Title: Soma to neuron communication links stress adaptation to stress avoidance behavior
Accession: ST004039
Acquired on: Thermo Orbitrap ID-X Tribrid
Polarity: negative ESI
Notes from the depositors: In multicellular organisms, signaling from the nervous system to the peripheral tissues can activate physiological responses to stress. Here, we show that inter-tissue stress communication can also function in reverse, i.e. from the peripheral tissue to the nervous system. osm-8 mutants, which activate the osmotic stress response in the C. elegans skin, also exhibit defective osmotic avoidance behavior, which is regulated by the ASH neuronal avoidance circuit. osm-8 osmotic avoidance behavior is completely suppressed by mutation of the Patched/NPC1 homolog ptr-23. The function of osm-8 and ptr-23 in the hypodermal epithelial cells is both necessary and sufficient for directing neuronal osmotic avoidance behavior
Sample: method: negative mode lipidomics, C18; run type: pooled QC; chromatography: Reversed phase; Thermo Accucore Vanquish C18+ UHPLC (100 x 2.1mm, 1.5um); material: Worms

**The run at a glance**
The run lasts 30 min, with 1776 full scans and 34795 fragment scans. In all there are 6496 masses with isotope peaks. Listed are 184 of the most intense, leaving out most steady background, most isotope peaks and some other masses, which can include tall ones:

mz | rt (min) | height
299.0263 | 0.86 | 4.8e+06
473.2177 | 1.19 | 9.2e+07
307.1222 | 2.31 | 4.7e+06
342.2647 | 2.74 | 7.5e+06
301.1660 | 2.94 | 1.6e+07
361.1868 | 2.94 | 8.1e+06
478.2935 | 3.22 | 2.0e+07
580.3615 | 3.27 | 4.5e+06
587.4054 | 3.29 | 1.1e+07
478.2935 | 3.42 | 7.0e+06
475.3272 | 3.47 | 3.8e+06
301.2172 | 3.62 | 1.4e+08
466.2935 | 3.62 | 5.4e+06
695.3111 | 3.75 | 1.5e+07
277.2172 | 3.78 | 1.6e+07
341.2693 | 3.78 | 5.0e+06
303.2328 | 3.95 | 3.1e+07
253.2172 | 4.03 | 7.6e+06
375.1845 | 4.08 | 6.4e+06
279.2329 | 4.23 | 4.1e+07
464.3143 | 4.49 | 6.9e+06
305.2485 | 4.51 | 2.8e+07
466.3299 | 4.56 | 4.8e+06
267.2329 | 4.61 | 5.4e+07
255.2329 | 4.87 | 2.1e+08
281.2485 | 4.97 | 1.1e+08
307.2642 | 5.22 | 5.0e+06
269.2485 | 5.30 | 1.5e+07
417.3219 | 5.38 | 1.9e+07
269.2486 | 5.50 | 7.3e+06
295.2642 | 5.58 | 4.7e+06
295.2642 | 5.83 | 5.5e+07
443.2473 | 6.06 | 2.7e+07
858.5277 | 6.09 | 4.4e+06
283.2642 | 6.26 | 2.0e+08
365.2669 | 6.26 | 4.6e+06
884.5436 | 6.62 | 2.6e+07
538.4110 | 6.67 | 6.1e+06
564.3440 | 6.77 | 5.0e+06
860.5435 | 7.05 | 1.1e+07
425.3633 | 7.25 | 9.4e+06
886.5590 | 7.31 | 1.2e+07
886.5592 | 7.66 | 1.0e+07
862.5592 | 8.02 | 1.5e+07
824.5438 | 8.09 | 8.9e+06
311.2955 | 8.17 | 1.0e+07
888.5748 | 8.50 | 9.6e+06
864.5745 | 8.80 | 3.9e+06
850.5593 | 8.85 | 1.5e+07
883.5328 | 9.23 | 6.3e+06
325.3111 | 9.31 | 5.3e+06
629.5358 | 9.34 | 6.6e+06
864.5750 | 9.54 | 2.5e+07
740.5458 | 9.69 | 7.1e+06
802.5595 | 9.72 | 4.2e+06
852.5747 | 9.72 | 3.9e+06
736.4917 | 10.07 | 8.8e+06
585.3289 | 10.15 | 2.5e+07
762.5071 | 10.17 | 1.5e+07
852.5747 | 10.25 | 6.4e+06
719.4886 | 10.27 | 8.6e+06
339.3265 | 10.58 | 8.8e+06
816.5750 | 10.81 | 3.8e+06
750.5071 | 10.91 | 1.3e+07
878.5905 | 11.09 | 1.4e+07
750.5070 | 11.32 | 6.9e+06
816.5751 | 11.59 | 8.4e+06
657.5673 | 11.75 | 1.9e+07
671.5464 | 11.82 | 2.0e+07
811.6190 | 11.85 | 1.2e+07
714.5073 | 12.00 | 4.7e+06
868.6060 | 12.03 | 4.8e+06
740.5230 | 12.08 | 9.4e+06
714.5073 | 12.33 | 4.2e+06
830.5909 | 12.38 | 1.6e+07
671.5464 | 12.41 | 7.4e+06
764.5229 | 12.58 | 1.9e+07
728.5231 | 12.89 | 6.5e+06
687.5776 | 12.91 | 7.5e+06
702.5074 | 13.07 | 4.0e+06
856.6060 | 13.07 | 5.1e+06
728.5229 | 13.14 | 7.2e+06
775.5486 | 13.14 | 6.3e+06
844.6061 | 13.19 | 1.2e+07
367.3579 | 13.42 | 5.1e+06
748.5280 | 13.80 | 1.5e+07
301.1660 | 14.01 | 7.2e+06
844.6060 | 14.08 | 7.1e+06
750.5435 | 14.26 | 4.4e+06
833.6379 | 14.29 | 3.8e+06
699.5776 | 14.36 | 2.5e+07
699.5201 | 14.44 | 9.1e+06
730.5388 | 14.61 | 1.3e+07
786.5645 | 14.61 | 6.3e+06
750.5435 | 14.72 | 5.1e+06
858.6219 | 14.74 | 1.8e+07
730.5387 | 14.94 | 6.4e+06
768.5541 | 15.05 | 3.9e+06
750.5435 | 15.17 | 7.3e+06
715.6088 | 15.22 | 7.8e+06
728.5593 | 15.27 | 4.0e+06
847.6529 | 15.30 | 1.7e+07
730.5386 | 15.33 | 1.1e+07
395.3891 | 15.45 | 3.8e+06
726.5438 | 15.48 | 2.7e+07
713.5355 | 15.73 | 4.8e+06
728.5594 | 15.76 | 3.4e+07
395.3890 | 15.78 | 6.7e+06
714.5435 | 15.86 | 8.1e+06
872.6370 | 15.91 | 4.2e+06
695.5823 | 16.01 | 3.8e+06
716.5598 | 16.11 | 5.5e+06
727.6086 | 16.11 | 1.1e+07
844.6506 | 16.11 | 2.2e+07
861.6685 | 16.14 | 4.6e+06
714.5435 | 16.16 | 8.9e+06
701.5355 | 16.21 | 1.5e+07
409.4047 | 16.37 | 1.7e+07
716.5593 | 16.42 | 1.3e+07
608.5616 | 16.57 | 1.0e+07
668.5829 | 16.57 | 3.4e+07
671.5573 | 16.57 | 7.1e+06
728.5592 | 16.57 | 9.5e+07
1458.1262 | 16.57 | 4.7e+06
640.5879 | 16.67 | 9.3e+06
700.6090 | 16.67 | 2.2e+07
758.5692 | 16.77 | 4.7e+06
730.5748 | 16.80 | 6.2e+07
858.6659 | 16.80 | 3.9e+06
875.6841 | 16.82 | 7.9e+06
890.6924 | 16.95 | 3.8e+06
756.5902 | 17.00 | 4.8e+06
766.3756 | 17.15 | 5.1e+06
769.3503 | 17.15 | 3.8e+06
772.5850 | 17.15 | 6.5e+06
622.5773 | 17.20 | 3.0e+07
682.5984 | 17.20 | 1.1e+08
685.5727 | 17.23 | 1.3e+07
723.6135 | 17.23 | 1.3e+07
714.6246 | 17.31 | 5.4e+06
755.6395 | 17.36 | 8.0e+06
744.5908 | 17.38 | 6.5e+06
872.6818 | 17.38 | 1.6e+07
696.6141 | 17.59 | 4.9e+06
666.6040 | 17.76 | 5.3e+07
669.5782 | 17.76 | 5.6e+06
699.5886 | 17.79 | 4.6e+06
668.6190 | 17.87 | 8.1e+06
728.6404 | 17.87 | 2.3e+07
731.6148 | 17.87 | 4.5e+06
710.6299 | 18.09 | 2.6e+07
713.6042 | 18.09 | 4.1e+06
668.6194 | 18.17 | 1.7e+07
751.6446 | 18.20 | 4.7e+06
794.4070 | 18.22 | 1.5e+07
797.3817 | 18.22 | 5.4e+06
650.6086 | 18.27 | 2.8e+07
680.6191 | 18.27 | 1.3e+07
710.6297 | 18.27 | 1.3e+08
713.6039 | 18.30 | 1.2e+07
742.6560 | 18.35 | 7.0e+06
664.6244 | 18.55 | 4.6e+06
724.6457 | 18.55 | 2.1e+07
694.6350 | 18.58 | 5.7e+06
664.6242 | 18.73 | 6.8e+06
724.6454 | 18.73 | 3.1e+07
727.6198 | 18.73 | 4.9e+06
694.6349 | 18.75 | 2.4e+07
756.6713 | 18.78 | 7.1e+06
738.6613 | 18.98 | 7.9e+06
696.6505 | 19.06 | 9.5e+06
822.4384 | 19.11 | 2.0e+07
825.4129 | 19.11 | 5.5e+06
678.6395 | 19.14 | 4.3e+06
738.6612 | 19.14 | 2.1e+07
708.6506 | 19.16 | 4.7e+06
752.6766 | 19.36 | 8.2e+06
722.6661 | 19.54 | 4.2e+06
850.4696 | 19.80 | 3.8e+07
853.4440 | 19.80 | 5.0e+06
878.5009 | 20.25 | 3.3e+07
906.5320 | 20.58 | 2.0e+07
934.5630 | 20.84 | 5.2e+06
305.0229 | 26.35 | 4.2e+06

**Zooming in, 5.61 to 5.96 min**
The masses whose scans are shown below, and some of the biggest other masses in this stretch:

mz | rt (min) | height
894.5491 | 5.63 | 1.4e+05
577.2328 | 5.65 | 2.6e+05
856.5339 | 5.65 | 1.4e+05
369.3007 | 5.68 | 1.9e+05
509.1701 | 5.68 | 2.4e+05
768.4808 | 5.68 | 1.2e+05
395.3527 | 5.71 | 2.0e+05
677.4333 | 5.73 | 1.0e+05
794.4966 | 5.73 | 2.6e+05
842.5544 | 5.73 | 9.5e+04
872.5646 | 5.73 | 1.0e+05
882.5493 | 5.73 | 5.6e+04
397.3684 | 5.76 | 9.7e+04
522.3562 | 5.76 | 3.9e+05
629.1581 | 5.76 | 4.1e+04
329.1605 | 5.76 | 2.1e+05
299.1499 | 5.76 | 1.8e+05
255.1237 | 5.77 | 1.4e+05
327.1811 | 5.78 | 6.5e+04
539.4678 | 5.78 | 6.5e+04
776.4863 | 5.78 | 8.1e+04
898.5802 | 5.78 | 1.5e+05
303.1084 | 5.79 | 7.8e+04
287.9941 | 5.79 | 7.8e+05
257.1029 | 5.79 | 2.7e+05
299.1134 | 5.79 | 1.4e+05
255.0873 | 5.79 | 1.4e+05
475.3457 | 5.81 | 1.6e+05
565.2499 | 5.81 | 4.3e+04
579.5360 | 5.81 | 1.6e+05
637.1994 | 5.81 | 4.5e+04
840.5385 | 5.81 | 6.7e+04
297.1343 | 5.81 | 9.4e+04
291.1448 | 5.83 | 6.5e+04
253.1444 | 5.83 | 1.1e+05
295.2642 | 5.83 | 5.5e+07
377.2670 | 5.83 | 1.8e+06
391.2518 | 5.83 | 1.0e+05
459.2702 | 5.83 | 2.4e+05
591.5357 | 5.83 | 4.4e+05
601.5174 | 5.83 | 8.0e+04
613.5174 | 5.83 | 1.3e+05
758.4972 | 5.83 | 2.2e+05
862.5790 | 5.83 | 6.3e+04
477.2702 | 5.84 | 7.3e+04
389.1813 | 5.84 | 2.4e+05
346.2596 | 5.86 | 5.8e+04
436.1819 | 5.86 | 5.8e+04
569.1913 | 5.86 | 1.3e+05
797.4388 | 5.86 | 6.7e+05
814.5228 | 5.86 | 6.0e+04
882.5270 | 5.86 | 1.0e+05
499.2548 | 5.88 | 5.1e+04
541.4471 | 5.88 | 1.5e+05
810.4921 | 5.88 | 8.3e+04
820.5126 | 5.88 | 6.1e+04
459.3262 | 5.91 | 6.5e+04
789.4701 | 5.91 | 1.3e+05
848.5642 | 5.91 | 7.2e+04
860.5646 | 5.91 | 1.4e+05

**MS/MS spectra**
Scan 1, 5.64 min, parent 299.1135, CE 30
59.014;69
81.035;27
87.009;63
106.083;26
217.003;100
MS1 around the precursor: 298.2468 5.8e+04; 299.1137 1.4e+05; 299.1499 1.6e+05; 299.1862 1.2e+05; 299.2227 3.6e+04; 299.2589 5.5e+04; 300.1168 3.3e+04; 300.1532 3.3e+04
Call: Tentative composition C14H19O7-. A better scan would help confirm this. The spectrum may be mixed.
Fragment ions:
59.014 C2H3O2-
81.035 C5H5O-
87.009 C3H3O3-

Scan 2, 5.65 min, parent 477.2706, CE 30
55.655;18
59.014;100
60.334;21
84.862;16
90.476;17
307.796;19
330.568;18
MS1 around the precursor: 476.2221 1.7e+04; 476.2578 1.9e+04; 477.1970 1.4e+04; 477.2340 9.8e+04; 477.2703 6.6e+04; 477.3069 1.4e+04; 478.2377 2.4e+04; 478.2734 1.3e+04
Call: Tentative composition C23H41O10-. This ion alone may not settle the call. Much of the strong signal is not assigned to this ion. The spectrum may be mixed.

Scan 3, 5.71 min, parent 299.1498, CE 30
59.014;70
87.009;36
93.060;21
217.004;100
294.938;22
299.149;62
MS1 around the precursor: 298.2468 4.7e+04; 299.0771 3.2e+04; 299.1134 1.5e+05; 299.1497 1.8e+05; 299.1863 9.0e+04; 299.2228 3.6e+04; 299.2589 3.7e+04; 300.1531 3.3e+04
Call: Composition C15H23O6-; not identified further. This ion alone may not settle the call. The spectrum may be mixed.

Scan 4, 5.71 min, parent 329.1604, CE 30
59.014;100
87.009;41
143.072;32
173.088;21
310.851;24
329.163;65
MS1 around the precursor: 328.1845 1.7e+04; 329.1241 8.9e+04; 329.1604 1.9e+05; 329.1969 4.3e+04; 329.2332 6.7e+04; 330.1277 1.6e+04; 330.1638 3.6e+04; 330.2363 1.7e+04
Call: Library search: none. Tentative formulas, best first: C16H25O7- 0.88. Assuming C16H25O7-: fragment formulas: 143.072 C7H11O3-, 87.009 C3H3O3-, 59.014 C2H3O2-. The spectrum may be mixed.

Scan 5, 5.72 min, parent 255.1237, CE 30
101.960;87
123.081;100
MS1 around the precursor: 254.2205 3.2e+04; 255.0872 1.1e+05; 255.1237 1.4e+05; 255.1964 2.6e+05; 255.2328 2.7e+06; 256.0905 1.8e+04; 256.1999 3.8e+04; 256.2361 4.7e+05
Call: Composition C13H19O5-; not identified further. A better scan would help confirm this. The spectrum may be mixed.
Fragment ions:
123.081 C8H11O-

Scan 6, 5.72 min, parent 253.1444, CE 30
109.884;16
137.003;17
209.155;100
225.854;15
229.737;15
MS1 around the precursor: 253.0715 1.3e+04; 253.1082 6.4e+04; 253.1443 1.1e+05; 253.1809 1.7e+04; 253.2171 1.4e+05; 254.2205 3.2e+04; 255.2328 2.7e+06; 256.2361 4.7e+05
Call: Likely formula C14H22O4 ([M-H]-, ion C14H21O4-). The spectrum may be mixed.
Fragment ions:
209.155 C13H21O2-
Candidates for C14H22O4 [M-H]-, with the chance of each:
C=C1C(=O)OC(CCCCCCCC)C1C(=O)O 26%
4-methyl-2-octyl-5-oxo-2H-furan-3-carboxylic acid, CCCCCCCCC1OC(=O)C(C)=C1C(=O)O 3%
not listed 71%

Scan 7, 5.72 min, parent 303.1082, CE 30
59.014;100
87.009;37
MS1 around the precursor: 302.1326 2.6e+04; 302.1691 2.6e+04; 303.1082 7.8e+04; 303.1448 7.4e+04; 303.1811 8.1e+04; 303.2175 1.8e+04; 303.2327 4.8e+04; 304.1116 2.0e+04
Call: Tentative composition C13H19O8-. The spectrum may be mixed.
Fragment ions:
59.014 C2H3O2-
87.009 C3H3O3-

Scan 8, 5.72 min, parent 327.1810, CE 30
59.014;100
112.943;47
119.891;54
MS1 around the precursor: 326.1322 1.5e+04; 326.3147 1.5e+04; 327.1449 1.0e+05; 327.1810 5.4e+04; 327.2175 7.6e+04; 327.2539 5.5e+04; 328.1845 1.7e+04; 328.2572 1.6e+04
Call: Tentative composition C17H27O6-. The spectrum may be mixed.

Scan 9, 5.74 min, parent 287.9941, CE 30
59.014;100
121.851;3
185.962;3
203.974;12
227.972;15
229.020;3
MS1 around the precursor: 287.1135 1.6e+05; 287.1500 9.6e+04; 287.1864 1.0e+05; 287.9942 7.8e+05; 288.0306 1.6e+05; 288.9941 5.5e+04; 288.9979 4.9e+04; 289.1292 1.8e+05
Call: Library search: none. Formula: undetermined. Precursor loses C2H4O2 to 227.972.

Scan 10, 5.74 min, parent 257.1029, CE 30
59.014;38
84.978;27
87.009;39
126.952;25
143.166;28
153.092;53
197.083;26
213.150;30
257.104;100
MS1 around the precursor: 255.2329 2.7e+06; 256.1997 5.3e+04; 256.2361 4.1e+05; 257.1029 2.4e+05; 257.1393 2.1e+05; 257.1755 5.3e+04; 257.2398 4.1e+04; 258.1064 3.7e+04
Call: Tentative composition C12H17O6-. The spectrum may be mixed.

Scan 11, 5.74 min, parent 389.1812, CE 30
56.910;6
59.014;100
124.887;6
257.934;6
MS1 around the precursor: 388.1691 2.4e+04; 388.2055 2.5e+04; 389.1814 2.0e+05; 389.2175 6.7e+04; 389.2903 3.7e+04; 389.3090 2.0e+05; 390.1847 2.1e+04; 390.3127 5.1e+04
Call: Tentative composition C18H29O9-. The spectrum may be mixed.
Fragment ions:
59.014 C2H3O2-

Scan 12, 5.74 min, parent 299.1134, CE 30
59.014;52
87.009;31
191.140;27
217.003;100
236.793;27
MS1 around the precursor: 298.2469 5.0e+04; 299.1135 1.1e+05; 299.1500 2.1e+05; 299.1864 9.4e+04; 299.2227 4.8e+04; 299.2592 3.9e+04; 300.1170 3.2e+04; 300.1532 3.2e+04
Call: Tentative composition C14H19O7-. A better scan would help confirm this. The spectrum may be mixed.

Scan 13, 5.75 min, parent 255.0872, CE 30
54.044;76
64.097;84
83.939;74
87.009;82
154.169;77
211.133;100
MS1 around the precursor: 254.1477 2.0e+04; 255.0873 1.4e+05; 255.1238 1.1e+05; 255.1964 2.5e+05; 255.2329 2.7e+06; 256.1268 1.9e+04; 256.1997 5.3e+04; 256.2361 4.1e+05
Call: Composition C12H15O6-; not identified further. A better scan would help confirm this. The spectrum may be mixed.

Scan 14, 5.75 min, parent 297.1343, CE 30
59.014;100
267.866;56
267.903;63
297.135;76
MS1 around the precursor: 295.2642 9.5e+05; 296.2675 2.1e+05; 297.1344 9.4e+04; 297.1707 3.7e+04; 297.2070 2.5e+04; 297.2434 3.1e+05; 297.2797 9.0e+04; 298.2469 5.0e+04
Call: Composition C15H21O6-; not identified further. A better scan would help confirm this. The spectrum may be mixed.

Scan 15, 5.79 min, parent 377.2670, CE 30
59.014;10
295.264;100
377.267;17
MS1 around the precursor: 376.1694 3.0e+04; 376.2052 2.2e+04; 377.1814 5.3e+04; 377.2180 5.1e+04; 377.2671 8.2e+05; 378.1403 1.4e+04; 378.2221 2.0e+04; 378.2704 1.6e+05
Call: Composition C21H38NaO4-; not identified further. This ion alone may not settle the call.
Fragment ions:
59.014 C2H3O2-
295.264 C19H35O2-
377.267 C21H38NaO4- (precursor)

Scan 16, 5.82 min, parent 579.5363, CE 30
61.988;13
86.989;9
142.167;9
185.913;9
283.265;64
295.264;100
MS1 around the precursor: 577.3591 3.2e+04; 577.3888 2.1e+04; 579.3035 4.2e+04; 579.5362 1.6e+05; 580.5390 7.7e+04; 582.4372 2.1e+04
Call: Composition C37H71O4-; not identified further.
Fragment ions:
283.265 C18H35O2-
295.264 C19H35O2-

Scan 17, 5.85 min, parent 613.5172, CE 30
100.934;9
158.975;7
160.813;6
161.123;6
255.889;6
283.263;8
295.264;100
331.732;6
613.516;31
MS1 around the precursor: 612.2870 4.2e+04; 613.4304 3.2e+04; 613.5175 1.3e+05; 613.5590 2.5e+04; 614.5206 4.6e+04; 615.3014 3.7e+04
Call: Tentative composition C38H70NaO4-. This ion alone may not settle the call.
Fragment ions:
283.263 C18H35O2-
295.264 C19H35O2-
613.516 C38H70NaO4- (precursor)

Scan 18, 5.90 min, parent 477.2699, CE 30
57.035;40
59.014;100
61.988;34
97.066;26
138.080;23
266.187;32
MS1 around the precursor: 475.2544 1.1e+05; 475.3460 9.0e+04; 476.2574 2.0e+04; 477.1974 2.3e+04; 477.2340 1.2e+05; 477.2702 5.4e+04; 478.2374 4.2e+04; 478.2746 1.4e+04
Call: Tentative composition C23H41O10-. This ion alone may not settle the call. The spectrum may be mixed.
Fragment ions:
57.035 C3H5O-
59.014 C2H3O2-
97.066 C6H9O-

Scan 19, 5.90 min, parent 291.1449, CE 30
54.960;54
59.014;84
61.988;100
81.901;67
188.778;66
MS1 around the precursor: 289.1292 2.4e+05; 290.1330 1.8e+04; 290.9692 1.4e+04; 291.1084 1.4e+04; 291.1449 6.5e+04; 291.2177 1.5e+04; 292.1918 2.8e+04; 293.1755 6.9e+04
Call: Composition C13H23O7-; not identified further. This ion alone may not settle the call. Much of the strong signal is not assigned to this ion.

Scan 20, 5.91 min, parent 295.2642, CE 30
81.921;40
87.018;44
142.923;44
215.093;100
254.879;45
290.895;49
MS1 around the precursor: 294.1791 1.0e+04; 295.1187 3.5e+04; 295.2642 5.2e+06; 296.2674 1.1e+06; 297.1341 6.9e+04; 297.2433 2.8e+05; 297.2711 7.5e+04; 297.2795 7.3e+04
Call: Tentative composition C19H35O2-. A better scan would help confirm this. Much of the strong signal is not assigned to this ion.

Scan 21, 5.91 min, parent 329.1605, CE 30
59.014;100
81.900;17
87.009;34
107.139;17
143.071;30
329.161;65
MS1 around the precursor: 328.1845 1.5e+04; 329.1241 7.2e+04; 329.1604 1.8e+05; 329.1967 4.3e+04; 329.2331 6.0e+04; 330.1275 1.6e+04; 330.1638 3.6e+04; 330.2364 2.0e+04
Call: Composition C16H25O7-; not identified further. A better scan would help confirm this.
Fragment ions:
59.014 C2H3O2-
87.009 C3H3O3-
143.071 C7H11O3-
329.161 C16H25O7- (precursor)

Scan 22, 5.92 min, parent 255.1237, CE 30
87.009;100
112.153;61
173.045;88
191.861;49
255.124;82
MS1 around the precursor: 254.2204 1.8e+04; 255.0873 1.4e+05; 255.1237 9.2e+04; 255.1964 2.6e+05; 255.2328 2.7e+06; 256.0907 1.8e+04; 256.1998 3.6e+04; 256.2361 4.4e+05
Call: Tentative composition C13H19O5-. The spectrum may be mixed.
Fragment ions:
87.009 C3H3O3-
173.045 C7H9O5-
255.124 C13H19O5- (precursor)

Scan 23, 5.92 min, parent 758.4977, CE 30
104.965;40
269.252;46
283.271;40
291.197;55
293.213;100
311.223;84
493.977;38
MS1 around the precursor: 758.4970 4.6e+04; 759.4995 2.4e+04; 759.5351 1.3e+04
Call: Tentative composition C40H73NO10P-.
Fragment ions:
291.197 C18H27O3-
293.213 C18H29O3-
311.223 C18H31O4-

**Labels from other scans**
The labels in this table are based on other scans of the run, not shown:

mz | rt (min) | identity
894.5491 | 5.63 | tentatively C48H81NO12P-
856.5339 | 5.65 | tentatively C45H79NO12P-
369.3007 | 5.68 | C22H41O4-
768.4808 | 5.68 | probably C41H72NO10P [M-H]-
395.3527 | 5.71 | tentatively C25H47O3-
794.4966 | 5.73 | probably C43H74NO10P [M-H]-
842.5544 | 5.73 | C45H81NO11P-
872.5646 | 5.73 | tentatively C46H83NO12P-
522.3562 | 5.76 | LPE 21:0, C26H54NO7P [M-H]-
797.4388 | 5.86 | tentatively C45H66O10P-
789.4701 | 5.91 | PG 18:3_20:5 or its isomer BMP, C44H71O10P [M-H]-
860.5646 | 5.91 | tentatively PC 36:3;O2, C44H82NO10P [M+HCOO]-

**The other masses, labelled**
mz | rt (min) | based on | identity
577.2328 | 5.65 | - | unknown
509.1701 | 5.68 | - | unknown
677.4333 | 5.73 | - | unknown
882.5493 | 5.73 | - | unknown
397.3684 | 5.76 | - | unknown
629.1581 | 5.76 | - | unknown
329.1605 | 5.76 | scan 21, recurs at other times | probably C16H25O7- (perhaps background, or a peak's tail)
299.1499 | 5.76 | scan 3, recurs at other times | probably C15H23O6- (the spectrum may be mixed) (perhaps background, or a peak's tail)
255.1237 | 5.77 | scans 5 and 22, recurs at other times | probably C13H19O5- (the spectrum may be mixed) (perhaps background, or a peak's tail)
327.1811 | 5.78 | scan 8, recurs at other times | tentatively C17H27O6- (the spectrum may be mixed) (perhaps background, or a peak's tail)
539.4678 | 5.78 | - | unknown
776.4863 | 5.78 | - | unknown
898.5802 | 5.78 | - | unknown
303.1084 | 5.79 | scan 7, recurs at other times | tentatively C13H19O8- (the spectrum may be mixed) (perhaps background, or a peak's tail)
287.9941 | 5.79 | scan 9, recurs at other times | unknown (perhaps background, or a peak's tail)
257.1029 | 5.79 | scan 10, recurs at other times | tentatively C12H17O6- (the spectrum may be mixed) (perhaps background, or a peak's tail)
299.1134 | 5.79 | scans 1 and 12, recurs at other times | tentatively C14H19O7- (the spectrum may be mixed) (perhaps background, or a peak's tail)
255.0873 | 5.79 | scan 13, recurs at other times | probably C12H15O6- (the spectrum may be mixed) (perhaps background, or a peak's tail)
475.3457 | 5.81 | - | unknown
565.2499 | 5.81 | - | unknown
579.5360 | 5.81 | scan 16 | C37H71O4-
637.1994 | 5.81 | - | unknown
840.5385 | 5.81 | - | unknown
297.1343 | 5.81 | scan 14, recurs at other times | probably C15H21O6- (the spectrum may be mixed) (perhaps background, or a peak's tail)
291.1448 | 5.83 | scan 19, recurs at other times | probably C13H23O7- (the spectrum may be mixed) (perhaps background, or a peak's tail)
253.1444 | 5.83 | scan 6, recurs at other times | probably C14H22O4 [M-H]- (the spectrum may be mixed) (perhaps background, or a peak's tail)
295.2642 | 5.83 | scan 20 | tentatively C19H35O2- (the spectrum may be mixed), which with 377.2670, 591.5357 and 613.5174 fits [M-H]- of C19H36O2
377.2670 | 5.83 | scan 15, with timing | probably [M-H+CH3COONa]- of the molecule that gives 295.2642 (tentatively C19H36O2)
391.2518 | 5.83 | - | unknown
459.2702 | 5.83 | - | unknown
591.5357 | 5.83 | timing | probably [2M-H]- of the molecule that gives 295.2642 (tentatively C19H36O2)
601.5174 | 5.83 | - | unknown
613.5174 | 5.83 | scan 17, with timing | probably [2M+Na-2H]- of the molecule that gives 295.2642 (tentatively C19H36O2)
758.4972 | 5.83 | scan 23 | tentatively C40H73NO10P-
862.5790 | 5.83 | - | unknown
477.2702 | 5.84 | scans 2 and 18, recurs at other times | tentatively C23H41O10- (the spectrum may be mixed) (perhaps background, or a peak's tail)
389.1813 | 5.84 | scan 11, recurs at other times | tentatively C18H29O9- (the spectrum may be mixed) (perhaps background, or a peak's tail)
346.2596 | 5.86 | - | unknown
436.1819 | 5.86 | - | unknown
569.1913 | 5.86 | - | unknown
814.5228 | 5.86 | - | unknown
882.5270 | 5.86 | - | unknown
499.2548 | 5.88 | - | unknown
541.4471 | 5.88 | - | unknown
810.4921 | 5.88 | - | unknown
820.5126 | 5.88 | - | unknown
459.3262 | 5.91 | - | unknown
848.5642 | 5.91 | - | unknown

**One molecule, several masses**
- At 5.83 min, 4 masses probably come from one molecule, C19H36O2: 295.2642 [M-H]-, 377.2670 [M-H+CH3COONa]-, 591.5357 [2M-H]- and 613.5174 [2M+Na-2H]-.